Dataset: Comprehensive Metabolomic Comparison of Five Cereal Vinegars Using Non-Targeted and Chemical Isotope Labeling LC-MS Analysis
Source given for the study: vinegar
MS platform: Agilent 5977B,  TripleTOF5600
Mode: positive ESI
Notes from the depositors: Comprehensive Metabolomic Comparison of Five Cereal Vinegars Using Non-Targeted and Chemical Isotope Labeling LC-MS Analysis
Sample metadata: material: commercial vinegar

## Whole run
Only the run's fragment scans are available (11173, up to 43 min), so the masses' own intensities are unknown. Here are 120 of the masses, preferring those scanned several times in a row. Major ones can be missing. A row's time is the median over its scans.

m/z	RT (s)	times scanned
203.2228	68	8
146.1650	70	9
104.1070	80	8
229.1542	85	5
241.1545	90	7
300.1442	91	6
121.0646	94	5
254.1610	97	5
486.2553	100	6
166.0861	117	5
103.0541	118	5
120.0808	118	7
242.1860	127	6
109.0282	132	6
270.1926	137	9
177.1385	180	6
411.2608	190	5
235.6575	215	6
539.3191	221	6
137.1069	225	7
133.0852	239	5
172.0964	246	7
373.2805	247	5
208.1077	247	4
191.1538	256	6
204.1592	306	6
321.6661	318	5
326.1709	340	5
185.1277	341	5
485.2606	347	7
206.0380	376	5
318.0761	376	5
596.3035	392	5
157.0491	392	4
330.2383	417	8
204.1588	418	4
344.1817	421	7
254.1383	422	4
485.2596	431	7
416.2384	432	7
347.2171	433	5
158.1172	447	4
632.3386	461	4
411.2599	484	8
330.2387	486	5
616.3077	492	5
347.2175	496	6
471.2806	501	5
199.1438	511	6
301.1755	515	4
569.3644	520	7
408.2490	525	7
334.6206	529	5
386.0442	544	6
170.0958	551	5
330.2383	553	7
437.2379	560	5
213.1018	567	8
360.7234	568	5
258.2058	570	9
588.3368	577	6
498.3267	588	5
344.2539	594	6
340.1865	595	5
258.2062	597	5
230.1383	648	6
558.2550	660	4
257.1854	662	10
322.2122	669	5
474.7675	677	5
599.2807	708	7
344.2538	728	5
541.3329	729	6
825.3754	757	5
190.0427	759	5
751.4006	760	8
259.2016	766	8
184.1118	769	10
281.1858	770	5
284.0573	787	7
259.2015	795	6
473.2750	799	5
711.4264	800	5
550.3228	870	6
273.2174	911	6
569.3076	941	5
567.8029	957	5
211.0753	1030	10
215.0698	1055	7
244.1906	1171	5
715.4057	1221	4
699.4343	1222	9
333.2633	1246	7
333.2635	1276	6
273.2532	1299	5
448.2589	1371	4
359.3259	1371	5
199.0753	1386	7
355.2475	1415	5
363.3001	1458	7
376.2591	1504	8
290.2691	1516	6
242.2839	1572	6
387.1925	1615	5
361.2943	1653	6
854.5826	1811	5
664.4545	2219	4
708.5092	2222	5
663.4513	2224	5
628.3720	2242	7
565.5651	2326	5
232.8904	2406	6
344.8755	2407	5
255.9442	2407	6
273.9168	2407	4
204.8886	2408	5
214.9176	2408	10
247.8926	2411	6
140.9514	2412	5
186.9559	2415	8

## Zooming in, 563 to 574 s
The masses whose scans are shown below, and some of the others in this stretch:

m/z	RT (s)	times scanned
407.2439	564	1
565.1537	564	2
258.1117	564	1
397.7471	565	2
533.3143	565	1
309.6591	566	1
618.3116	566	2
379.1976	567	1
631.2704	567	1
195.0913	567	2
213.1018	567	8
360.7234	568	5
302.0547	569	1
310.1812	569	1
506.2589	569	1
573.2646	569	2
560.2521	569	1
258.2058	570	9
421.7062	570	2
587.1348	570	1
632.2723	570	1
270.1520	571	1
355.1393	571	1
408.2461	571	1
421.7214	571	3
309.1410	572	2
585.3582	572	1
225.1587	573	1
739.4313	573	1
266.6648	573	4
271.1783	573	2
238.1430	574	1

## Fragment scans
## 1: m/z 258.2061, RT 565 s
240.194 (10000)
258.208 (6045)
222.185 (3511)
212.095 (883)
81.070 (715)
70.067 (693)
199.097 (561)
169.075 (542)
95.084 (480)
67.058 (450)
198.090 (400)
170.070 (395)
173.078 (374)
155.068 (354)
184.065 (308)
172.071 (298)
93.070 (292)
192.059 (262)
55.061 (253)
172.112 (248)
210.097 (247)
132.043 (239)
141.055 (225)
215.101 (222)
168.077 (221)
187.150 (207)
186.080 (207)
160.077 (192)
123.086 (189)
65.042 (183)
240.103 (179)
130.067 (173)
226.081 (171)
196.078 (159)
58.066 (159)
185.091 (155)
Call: Ion formula C14H28NO3+; adduct and structure open. A better scan would help confirm this.

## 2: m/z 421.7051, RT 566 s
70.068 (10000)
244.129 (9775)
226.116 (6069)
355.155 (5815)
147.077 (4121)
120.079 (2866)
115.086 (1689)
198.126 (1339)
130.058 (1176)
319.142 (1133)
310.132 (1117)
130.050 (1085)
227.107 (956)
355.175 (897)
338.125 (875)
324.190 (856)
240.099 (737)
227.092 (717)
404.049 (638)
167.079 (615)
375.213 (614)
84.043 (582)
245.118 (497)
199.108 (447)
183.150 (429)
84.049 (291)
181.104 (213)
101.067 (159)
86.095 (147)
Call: By mass alone: 130.050 C5H8NO3+, 115.086 C5H11N2O+. No confident formula. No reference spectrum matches.

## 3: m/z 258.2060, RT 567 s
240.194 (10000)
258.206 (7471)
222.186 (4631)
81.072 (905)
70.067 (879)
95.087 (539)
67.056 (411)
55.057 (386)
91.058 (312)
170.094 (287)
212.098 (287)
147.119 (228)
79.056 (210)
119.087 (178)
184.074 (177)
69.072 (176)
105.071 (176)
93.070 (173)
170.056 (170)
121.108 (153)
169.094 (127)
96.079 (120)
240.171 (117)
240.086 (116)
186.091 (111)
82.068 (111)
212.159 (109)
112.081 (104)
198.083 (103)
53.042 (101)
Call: Tentative composition C14H28NO3+. This spectrum alone may not be enough to confirm it. Estimated probability 0.58.
Peak formulas, by exact mass:
222.186 C14H24NO+ (2 H2O lost)
240.194 C14H26NO2+ (H2O lost)
258.206 C14H28NO3+ (precursor)

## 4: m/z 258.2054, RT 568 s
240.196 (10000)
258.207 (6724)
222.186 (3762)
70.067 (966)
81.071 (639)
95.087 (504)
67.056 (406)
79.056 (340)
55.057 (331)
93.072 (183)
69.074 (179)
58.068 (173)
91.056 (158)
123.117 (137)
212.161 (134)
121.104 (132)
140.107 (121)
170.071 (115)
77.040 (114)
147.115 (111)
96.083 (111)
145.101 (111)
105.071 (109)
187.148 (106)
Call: Tentative composition C14H28NO3+. This spectrum alone may not be enough to confirm it. Estimated probability 0.61.
Peak formulas, by exact mass:
81.071 C6H9+ (C8H19NO3 lost)
222.186 C14H24NO+ (2 H2O lost)
240.196 C14H26NO2+ (H2O lost)
258.207 C14H28NO3+ (precursor)

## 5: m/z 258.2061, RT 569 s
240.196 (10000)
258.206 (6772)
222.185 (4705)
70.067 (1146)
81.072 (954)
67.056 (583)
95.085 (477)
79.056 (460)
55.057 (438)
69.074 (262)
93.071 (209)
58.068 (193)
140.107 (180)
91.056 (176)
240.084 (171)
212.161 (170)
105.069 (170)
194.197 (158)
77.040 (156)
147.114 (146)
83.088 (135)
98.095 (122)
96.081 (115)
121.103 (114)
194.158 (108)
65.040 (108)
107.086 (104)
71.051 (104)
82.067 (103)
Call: Losses from the precursor: H2O to 240.196, 2 H2O to 222.185. Tentative formulas, best first: C14H28NO3+, score 0.95. The first would be C14H27NO3 as [M+H]+. Assuming C14H28NO3+: fragments: 240.196 C14H26NO2+, 222.185 C14H24NO+, 95.085 C7H11+. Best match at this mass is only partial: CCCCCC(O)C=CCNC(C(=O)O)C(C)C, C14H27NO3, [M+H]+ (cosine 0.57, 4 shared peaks).

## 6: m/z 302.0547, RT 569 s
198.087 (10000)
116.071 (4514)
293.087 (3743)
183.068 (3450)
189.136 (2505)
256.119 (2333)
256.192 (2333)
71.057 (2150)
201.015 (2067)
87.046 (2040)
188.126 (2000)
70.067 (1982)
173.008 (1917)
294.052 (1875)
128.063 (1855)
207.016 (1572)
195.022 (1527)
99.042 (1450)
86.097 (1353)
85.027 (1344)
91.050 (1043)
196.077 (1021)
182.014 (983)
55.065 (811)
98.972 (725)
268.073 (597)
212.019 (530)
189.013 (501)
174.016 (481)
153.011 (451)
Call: By mass alone: 116.071 C5H10NO2+, 86.097 C5H12N+. No confident formula. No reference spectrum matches.

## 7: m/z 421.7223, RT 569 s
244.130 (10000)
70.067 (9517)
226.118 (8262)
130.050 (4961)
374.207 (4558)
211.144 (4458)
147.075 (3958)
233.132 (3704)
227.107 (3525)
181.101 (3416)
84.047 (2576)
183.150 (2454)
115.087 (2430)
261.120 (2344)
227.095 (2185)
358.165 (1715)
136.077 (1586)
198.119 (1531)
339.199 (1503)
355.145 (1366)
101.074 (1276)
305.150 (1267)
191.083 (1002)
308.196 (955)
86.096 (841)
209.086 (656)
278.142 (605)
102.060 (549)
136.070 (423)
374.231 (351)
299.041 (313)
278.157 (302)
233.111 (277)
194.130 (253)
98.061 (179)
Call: By mass alone: 136.077 C8H10NO+, 130.050 C5H8NO3+, 115.087 C5H11N2O+, 86.096 C5H12N+. No confident formula. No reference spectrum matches.

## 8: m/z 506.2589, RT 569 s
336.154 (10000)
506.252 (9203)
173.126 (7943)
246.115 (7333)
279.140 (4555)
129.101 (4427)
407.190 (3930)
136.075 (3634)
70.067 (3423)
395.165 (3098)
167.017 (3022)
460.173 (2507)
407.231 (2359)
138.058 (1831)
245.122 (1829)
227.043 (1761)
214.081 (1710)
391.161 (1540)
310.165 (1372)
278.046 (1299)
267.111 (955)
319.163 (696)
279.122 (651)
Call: Ion formula C24H36N5O7+; adduct and structure open. Another ion of the same compound would help confirm this. Estimated probability 0.92.
Peak formulas, by exact mass:
136.075 C8H10NO+
214.081 C8H12N3O4+
245.122 C18H15N+•
246.115 C17H14N2+•
279.122 C15H19O5+
279.140 C19H19O2+
391.161 C18H23N4O6+ (C6H13NO lost)
407.231 C20H31N4O5+ (C4H5NO2 lost)

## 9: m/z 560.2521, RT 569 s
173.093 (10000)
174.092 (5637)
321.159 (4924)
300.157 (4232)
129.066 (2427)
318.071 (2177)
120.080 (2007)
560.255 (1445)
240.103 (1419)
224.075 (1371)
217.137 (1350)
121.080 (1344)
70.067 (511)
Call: C26H35N6O8+; most likely C26H34N6O8 as [M+H]+. No structure assigned. Estimated probability 0.87. Likely class: Polypeptides. What was isolated is the M+1 isotope of that ion.

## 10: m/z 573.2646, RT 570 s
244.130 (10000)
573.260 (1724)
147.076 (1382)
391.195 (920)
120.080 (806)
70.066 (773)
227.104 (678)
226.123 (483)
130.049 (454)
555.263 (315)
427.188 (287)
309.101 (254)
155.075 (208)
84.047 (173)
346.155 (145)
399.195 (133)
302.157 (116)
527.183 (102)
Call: By mass alone: 147.076 C5H11N2O3+, 70.066 C4H8N+. No confident formula. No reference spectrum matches.

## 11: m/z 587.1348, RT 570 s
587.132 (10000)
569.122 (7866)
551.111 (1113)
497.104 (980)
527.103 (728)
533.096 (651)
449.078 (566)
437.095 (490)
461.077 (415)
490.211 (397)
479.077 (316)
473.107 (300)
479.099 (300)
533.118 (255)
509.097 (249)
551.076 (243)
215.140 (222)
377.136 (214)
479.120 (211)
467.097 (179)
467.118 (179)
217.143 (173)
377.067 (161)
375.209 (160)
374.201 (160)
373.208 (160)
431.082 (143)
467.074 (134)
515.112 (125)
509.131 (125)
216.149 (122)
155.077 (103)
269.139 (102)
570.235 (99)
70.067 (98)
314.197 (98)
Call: No confident formula. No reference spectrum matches.

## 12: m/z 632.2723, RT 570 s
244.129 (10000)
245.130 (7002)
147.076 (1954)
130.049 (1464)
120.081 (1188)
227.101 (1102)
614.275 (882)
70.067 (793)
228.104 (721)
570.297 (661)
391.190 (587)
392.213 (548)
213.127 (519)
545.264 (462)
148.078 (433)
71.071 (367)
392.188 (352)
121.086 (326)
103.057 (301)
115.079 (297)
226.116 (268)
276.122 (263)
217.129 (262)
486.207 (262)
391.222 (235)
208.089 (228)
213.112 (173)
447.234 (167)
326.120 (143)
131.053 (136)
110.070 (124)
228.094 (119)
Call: By mass alone: 147.076 C5H11N2O3+, 120.081 C8H10N+. No confident formula. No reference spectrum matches.

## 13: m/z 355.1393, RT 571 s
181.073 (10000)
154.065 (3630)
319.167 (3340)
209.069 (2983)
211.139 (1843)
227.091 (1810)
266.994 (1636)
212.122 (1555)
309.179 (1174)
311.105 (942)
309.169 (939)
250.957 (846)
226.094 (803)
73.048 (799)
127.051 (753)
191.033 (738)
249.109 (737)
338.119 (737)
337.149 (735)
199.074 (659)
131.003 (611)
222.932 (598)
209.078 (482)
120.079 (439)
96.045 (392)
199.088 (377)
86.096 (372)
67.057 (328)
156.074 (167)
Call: C18H19N4O4+; most likely C18H18N4O4 as [M+H]+. No structure assigned. Estimated probability 0.80.
Possible structures for C18H18N4O4 [M+H]+ (probability):
Cn1cc2nc3ccccc3c-2cc1C(=O)NC(CCC(N)=O)C(=O)O (in silico) (0.09)
NC(=O)CCC(NC(=O)c1cccc(N=Nc2ccccc2)c1)C(=O)O (in silico) (0.03)
NC(=O)CCC(NC(=O)c1cccc2c1Nc1ccccc1N2)C(=O)O (in silico) (0.03)
not listed (0.85)
Peak formulas, by exact mass:
127.051 C5H7N2O2+
154.065 C11H8N+
181.073 C7H9N4O2+ (C11H10O2 lost)
191.033 C10H7O4+ (C8H12N4 lost)
227.091 C9H13N3O4+•
311.105 C17H15N2O4+ (CH4N2 lost)

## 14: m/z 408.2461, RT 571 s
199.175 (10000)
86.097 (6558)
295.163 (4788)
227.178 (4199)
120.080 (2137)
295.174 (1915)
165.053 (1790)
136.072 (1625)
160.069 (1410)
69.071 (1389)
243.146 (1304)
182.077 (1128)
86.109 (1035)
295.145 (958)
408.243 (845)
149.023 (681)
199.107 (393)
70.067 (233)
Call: Tentative composition C21H34N3O5+. This spectrum alone may not be enough to confirm it.

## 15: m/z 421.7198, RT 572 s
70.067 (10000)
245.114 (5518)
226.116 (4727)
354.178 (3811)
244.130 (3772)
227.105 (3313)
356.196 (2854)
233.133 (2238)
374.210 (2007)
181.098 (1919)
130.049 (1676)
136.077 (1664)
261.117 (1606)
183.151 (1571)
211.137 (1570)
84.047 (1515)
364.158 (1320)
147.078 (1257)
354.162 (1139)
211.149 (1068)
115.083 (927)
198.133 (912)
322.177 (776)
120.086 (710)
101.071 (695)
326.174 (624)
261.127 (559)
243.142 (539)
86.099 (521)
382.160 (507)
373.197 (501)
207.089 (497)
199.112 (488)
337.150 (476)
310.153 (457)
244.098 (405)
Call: By mass alone: 136.077 C8H10NO+, 101.071 C4H9N2O+. No confident formula. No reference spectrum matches.

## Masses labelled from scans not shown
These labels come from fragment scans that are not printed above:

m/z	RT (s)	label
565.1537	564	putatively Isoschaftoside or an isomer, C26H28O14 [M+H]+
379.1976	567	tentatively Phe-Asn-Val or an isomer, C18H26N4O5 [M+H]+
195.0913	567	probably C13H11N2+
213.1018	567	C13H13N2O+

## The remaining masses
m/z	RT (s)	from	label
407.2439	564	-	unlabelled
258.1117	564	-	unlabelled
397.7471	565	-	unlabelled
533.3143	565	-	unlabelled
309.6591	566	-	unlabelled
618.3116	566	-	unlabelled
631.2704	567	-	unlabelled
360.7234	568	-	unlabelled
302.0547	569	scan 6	unlabelled
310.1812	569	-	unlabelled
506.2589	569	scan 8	probably C24H36N5O7+
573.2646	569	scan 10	unlabelled
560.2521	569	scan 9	perhaps an isotope peak of C26H35N6O8+
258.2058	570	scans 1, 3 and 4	probably C14H28NO3+
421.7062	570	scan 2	unlabelled
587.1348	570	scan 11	unlabelled
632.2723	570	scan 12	unlabelled
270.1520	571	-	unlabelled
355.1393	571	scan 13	probably C18H18N4O4 [M+H]+
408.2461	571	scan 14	tentatively C21H34N3O5+
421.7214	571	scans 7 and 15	unlabelled
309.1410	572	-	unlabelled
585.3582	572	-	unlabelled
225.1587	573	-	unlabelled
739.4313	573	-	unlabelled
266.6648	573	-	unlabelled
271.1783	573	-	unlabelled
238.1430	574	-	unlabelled